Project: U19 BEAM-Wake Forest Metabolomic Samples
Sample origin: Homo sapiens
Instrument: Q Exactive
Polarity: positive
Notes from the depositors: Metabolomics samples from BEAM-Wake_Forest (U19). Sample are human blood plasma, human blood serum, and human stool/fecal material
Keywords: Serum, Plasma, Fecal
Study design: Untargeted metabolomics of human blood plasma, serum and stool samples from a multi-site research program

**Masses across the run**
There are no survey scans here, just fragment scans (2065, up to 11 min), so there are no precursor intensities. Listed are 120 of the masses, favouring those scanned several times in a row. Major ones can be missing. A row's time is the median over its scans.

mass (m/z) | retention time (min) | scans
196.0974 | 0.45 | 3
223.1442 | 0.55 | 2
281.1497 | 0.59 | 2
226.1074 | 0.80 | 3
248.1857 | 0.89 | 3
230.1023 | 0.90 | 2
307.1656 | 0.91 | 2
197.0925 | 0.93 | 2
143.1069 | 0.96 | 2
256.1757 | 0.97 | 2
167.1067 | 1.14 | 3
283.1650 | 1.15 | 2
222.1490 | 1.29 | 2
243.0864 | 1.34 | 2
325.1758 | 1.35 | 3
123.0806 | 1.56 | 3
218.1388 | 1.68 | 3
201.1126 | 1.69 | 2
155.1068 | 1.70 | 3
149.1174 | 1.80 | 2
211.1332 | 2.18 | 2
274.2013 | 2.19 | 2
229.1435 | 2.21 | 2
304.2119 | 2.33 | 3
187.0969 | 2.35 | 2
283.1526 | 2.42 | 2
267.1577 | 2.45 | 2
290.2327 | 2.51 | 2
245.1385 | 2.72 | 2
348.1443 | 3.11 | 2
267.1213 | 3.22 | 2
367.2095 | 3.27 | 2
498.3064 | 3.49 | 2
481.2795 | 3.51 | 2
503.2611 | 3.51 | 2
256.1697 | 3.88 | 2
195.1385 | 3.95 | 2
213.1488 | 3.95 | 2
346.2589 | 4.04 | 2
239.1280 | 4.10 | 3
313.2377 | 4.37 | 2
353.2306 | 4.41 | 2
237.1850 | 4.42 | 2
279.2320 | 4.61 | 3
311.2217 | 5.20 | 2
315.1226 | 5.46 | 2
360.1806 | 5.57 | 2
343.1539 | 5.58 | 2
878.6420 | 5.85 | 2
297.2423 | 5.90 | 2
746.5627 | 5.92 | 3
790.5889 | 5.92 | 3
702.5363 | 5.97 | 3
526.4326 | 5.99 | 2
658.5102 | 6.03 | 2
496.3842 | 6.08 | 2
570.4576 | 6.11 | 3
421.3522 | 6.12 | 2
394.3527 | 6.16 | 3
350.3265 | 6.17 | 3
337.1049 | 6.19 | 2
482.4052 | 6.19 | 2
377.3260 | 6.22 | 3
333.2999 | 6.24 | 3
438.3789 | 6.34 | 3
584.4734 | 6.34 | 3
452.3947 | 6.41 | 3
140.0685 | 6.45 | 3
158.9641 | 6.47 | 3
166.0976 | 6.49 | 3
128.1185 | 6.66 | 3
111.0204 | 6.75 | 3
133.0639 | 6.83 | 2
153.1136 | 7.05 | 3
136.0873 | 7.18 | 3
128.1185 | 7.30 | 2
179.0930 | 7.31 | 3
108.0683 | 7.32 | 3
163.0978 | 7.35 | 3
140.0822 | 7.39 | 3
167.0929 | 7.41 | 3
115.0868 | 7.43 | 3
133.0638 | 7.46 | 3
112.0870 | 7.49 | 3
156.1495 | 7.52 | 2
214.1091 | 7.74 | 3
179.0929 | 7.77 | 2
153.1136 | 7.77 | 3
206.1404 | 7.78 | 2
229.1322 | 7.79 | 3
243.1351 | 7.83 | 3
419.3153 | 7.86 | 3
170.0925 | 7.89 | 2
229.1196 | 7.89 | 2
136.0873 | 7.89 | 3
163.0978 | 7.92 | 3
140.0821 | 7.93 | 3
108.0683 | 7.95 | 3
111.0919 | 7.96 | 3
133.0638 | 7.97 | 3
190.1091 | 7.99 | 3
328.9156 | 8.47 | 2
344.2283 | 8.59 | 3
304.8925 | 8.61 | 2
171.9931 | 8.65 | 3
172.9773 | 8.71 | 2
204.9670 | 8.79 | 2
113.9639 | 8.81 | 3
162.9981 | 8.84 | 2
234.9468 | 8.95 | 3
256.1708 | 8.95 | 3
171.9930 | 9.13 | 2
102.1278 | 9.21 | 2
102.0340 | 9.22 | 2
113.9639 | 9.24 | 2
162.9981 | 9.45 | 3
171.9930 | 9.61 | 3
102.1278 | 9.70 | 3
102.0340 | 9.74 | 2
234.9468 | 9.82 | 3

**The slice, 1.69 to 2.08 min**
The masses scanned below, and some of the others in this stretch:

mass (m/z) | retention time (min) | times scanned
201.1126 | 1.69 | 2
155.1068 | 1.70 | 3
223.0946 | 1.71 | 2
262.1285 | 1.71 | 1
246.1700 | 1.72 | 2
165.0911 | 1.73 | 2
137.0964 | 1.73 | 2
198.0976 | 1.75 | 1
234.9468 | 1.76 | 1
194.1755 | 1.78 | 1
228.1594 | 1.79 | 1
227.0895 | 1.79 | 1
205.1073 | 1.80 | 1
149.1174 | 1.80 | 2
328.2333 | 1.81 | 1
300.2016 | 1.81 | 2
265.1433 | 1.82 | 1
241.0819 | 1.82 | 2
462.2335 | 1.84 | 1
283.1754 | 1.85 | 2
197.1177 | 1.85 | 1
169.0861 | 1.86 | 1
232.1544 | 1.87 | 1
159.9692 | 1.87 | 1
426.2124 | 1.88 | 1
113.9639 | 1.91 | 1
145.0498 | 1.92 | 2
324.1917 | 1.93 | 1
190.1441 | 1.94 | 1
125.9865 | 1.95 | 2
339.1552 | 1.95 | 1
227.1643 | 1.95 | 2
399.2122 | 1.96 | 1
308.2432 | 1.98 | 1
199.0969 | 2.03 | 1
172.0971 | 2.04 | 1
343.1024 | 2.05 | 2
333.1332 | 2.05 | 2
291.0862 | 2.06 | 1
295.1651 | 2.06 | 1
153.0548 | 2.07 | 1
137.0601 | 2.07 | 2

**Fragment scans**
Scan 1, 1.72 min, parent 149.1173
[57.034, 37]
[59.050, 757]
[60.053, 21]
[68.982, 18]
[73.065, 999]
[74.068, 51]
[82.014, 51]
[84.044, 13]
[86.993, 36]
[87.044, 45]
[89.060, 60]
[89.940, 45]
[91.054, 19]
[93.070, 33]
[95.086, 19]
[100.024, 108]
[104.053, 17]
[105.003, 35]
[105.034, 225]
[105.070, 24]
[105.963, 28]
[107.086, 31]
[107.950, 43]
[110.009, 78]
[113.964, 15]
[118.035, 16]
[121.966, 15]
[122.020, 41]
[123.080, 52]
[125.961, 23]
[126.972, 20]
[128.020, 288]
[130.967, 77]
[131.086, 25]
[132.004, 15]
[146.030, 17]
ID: Assigned ions: 89.060 C4H9O2+, 87.044 C4H7O2+, 73.065 C4H9O+, 59.050 C3H7O+. C7H17O3+; most likely C7H16O3 as [M+H]+. No structure assigned.

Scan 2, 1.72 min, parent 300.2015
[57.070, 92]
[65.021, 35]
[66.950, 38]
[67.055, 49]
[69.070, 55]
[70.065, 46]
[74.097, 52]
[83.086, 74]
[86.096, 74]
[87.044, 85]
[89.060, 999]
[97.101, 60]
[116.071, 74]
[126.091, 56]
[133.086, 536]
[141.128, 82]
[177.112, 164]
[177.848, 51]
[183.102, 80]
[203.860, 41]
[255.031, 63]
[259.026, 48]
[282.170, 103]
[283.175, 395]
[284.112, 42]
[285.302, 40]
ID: Fragments: 283.175 C12H27O7+, 141.128 C9H17O+, 133.086 C6H13O3+, 89.060 C4H9O2+, 87.044 C4H7O2+, 57.070 C4H9+. Hexaethylene glycol, OCCOCCOCCOCCOCCOCCO; C12H26O7, [M+NH4]+. No standard was run. Likely class: Organooxygen compounds.
Chance of each structure for C12H26O7 [M+NH4]+: Hexaethylene glycol, OCCOCCOCCOCCOCCOCCO, p=94%; none of these, p=6%

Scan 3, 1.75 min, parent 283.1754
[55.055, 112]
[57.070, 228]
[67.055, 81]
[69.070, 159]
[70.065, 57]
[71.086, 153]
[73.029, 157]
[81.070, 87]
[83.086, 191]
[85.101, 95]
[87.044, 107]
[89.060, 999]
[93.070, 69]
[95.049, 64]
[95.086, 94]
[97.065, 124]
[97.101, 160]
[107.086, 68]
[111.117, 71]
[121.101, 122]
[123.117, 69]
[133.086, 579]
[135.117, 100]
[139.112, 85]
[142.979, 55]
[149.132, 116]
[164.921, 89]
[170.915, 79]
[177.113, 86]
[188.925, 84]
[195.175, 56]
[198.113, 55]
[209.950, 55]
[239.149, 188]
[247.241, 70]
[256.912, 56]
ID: Comes out with scan 2, and the two masses fit one molecule, C12H26O7, as [M+NH4]+ there and [M+H]+ here. Assigned ions: 133.086 C6H13O3+, 89.060 C4H9O2+, 57.070 C4H9+. [M+H]+ of C12H26O7, probably Hexaethylene glycol, OCCOCCOCCOCCOCCOCCO.
Chance of each structure for C12H26O7 [M+H]+: Hexaethylene glycol, OCCOCCOCCOCCOCCOCCO, p=89%; none of these, p=11%

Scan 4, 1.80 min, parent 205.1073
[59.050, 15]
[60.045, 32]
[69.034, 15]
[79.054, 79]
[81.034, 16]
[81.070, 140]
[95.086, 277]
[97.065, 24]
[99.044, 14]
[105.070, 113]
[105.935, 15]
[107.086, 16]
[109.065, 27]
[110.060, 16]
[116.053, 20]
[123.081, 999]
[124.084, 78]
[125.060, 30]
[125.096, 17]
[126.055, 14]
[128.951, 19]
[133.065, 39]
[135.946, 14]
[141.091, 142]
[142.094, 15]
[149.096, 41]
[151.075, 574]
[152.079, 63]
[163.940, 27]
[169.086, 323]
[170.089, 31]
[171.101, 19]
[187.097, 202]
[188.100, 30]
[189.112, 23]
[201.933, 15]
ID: Assigned product ions: 169.086 C9H13O3+, 151.075 C9H11O2+, 123.081 C8H11O+, 95.086 C7H11+. Level 3: related to the [M+H]+ ion of Hydroxysebacic acid, O=C(O)CCCCCCC(O)CC(=O)O, with -CH2 (-14.0157 Da). Likely C9H16O5, observed as [M+H]+. Treat the relationship as a lead only.

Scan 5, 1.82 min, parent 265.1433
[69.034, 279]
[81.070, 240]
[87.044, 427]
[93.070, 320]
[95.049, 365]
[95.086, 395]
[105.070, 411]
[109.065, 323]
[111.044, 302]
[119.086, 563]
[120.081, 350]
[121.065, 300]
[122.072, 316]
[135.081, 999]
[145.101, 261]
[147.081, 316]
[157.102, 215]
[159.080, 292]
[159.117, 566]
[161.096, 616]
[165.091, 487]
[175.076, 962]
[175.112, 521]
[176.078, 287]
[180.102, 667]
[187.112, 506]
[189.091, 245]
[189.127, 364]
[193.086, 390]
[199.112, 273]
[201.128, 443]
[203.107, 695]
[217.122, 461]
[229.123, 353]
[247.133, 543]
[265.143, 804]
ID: Fragments: 203.107 C13H15O2+, 175.076 C11H11O2+, 161.096 C11H13O+, 135.081 C9H11O+. The ion is best explained as C15H21O4+.

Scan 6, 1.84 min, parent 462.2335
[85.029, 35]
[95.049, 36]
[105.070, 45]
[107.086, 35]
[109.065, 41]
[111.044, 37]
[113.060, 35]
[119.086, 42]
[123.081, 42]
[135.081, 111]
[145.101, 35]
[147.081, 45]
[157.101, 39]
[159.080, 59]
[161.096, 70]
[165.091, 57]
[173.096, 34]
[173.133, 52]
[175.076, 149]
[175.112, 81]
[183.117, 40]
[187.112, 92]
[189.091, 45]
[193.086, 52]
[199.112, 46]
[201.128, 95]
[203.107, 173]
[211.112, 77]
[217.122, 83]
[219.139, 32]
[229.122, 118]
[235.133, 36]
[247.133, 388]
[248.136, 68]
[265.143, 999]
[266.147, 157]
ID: Fragments: 265.143 C15H21O4+, 247.133 C15H19O3+, 229.122 C15H17O2+, 203.107 C13H15O2+, 175.076 C11H11O2+, 135.081 C9H11O+. C21H36NO10+; most likely C21H32O10 as [M+NH4]+. No structure assigned. Likely class: Prenol lipids.
Chance of each structure for C21H32O10 [M+NH4]+: dihydrophaseic acid 4-O-glucoside, CC(C=CC1(O)C2(C)COC1(C)CC(OC1OC(CO)C(O)C(O)C1O)C2)=CC(=O)O, p=28%; CC1C2(OC3OC(CO)C(O)C(O)C3O)CC34CC(=O)OC3(CC(O)C4C)C1(C)CO2, p=5%; none of these, p=67%

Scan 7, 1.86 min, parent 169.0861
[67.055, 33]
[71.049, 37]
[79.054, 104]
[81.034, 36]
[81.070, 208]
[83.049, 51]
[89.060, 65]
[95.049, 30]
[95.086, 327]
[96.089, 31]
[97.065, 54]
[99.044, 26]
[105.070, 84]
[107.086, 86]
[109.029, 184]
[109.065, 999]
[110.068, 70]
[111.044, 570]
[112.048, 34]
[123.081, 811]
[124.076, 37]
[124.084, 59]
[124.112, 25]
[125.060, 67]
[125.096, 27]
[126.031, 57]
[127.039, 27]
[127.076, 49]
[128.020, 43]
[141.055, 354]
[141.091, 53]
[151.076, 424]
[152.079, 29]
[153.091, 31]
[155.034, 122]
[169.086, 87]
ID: Elutes with scan 4, and the two masses fit one molecule, C9H16O5, as [M+H]+ there and [M+H-2H2O]+ here. That would make the ion C9H13O3+.

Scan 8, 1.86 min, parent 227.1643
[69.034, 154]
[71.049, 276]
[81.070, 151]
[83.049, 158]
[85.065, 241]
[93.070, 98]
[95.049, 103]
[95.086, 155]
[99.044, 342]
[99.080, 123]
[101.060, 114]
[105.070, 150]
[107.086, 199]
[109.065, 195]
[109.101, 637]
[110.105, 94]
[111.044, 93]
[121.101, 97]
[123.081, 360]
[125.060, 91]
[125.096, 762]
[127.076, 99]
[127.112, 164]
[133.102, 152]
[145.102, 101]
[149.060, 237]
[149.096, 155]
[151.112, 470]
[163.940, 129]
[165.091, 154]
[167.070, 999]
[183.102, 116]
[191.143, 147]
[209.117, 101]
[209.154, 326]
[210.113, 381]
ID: Losses from the precursor: H2O to 209.154, 2 H2O to 191.143. Fragments: 209.154 C13H21O2+, 151.112 C10H15O+, 125.096 C8H13O+, 123.081 C8H11O+, 109.101 C8H13+, 99.044 C5H7O2+. C13H23O3+; most likely C13H22O3 as [M+H]+. No structure assigned.

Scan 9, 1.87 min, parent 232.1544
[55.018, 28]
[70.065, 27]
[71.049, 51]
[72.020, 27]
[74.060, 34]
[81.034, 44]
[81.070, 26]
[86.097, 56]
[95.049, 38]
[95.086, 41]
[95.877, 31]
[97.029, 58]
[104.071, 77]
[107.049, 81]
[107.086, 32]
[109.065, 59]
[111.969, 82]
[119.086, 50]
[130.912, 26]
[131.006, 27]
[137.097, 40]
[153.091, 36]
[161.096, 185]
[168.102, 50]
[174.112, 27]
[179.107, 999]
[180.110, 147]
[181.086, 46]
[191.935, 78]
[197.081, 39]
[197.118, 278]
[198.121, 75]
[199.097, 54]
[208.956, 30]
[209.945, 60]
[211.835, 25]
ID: Peaks explained: 197.118 C11H17O3+, 179.107 C11H15O2+. C11H22NO4+; most likely C11H18O4 as [M+NH4]+. No structure assigned.

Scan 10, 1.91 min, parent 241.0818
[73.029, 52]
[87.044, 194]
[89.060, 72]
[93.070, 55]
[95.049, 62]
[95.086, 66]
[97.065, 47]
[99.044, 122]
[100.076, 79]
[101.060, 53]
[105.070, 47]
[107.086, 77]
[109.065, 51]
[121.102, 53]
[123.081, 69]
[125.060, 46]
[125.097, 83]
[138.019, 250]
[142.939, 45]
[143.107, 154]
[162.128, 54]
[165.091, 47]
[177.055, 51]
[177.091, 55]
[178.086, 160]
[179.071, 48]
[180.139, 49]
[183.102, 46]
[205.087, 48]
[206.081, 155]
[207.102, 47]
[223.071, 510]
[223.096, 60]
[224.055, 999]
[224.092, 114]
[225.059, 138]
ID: Fragment formulas: 224.055 C10H10NO5+, 223.071 C10H11N2O4+, 138.019 C6H4NO3+. The ion is C10H13N2O5+.

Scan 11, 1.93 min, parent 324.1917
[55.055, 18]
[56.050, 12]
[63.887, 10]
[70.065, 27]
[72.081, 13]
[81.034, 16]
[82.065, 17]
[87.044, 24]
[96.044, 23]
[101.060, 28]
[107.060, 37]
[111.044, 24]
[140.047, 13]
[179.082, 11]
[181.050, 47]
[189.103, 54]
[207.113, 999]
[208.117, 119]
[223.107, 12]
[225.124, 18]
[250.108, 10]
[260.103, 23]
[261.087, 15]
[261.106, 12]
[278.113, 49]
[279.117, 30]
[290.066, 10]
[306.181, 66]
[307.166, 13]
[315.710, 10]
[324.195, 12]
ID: Assigned product ions: 306.181 C16H24N3O3+, 207.113 C11H15N2O2+. Tentative composition C16H26N3O4+.

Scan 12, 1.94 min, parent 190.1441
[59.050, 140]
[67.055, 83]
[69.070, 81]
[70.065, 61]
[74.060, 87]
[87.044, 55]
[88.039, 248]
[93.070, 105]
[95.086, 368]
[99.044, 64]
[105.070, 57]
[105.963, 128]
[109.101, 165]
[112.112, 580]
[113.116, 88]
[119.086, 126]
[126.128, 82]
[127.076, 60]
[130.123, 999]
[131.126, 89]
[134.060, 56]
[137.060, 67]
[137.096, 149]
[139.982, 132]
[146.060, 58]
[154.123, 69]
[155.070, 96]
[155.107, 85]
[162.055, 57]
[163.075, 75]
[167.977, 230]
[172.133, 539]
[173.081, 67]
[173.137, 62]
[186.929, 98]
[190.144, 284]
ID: Assigned product ions: 172.133 C9H18NO2+, 130.123 C7H16NO+, 112.112 C7H14N+, 109.101 C8H13+, 95.086 C7H11+, 88.039 C3H6NO2+. C9H20NO3+; most likely C9H19NO3 as [M+H]+. No structure assigned. Likely class: Carboxylic acids and derivatives.
Chance of each structure for C9H19NO3 [M+H]+: CCCCCC(O)C(N)CC(=O)O (in silico), p=13%; none of these, p=87%

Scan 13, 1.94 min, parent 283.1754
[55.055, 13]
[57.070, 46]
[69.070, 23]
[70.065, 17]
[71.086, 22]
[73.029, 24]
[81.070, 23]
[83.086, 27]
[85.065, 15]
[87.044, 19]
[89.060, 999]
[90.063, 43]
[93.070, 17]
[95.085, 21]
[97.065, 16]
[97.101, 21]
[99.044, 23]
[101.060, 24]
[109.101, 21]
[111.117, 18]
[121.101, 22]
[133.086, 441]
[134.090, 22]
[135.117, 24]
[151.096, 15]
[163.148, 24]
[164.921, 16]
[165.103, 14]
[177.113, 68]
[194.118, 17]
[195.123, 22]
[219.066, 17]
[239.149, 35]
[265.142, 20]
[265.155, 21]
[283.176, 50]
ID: This mass peaks at the same time as that of scan 2, and together they fit one molecule, C12H26O7, as [M+NH4]+ there and [M+H]+ here. Assigned product ions: 177.113 C8H17O4+, 133.086 C6H13O3+, 89.060 C4H9O2+. Tentative: Hexaethylene glycol (C12H26O7, [M+H]+), OCCOCCOCCOCCOCCOCCO, or a close isomer.

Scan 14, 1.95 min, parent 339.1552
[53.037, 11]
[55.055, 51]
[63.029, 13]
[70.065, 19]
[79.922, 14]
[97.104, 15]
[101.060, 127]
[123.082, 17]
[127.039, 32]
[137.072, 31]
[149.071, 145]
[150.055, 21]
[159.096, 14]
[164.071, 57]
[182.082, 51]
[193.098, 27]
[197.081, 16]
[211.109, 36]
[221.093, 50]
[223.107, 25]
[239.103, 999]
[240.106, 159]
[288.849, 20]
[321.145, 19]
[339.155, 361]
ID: Assigned product ions: 239.103 C11H15N2O4+, 149.071 C8H9N2O+, 101.060 C5H9O2+. Level 4: C16H22N2O6 | [M+H]+.

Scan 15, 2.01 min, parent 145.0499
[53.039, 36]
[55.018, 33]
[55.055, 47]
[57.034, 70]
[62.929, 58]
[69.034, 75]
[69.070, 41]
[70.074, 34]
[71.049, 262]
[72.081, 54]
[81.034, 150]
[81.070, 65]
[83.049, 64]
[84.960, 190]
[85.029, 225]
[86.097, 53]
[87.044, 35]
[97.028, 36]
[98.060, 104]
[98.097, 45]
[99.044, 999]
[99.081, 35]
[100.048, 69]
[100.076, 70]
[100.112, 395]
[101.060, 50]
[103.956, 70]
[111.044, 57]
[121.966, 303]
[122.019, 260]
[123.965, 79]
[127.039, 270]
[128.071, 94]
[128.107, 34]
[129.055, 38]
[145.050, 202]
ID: Fragments: 127.039 C6H7O3+, 99.044 C5H7O2+. The ion is C6H9O4+.

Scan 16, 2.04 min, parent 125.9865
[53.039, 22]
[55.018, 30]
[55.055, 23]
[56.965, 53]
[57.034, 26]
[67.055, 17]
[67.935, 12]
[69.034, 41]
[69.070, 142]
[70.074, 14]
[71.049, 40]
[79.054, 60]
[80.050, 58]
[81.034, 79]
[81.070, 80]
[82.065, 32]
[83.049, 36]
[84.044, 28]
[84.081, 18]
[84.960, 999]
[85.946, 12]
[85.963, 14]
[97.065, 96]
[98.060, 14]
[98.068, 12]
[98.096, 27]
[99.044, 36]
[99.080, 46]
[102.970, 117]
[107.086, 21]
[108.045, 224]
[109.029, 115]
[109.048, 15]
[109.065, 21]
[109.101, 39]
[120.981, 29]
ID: Reads as calcium adduct ion (CaC3H4NO2+).

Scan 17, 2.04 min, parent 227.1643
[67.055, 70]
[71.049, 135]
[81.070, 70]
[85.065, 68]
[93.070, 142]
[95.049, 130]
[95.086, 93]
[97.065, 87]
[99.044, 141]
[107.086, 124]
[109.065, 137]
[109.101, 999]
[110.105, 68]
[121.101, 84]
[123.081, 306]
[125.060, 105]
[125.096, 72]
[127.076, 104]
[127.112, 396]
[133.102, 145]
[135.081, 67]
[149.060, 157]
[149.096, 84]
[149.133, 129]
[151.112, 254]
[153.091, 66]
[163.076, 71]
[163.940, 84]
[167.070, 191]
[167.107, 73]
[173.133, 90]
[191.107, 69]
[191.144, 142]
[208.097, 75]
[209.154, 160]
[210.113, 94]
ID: Peaks explained: 209.154 C13H21O2+, 151.112 C10H15O+, 133.102 C10H13+, 127.112 C8H15O+, 123.081 C8H11O+, 109.101 C8H13+. The ion is C13H23O3+.

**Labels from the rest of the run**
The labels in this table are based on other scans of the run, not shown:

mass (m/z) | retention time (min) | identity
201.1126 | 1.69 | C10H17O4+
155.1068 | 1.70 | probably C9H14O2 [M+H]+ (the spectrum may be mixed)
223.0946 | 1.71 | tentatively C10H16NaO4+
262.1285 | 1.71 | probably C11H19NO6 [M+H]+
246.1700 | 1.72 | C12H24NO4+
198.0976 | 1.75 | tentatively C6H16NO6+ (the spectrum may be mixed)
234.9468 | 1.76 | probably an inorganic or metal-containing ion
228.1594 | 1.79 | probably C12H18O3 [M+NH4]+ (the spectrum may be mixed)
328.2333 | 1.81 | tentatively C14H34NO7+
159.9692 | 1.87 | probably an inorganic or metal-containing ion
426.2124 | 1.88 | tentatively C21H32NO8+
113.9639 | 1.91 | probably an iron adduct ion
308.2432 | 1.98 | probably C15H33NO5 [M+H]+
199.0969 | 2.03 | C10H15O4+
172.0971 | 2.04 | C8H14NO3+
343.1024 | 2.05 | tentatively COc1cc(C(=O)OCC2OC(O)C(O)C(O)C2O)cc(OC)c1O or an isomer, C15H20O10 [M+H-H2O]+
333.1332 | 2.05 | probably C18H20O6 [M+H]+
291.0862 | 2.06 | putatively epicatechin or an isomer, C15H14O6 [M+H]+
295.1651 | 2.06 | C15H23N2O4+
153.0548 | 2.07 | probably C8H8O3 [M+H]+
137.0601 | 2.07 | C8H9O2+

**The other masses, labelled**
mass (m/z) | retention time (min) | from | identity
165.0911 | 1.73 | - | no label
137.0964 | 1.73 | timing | probably [M+H-H2O]+ of the molecule that gives 155.1068 (C9H14O2)
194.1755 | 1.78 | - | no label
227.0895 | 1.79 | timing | probably [M+Na]+ of the molecule that gives 205.1073 (C9H16O5)
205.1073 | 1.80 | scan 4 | probably C9H16O5 [M+H]+
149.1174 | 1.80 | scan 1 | probably C7H16O3 [M+H]+
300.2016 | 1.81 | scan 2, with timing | probably [M+NH4]+ of the molecule that gives 283.1754 (likely Hexaethylene glycol), usually a lab contaminant
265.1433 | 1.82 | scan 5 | C15H21O4+
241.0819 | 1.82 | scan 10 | C10H13N2O5+
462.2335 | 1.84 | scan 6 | probably C21H32O10 [M+NH4]+
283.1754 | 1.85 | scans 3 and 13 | likely Hexaethylene glycol, C12H26O7 [M+H]+, usually a lab contaminant
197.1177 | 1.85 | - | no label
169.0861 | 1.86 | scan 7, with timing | probably [M+H-2H2O]+ of the molecule that gives 205.1073 (C9H16O5)
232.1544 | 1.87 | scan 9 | probably C11H18O4 [M+NH4]+
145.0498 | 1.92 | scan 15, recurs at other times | C6H9O4+ (perhaps background, or a peak's tail)
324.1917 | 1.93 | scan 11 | tentatively C16H26N3O4+
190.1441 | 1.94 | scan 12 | probably C9H19NO3 [M+H]+
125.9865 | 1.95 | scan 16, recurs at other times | probably a calcium adduct ion (perhaps background, or a peak's tail)
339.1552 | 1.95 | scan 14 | probably C16H22N2O6 [M+H]+
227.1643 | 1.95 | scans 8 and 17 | probably C13H22O3 [M+H]+
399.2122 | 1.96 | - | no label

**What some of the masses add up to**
- At 1.70 min, 2 masses probably come from one molecule, C9H14O2: 155.1068 [M+H]+ and 137.0964 [M+H-H2O]+.
- At 1.80 min, 3 masses probably come from one molecule, C9H16O5: 205.1073 [M+H]+, 227.0895 [M+Na]+ and 169.0861 [M+H-2H2O]+.
- At 1.85 min, 2 masses probably come from one molecule, likely Hexaethylene glycol (C12H26O7), usually a lab contaminant: 283.1754 [M+H]+ and 300.2016 [M+NH4]+.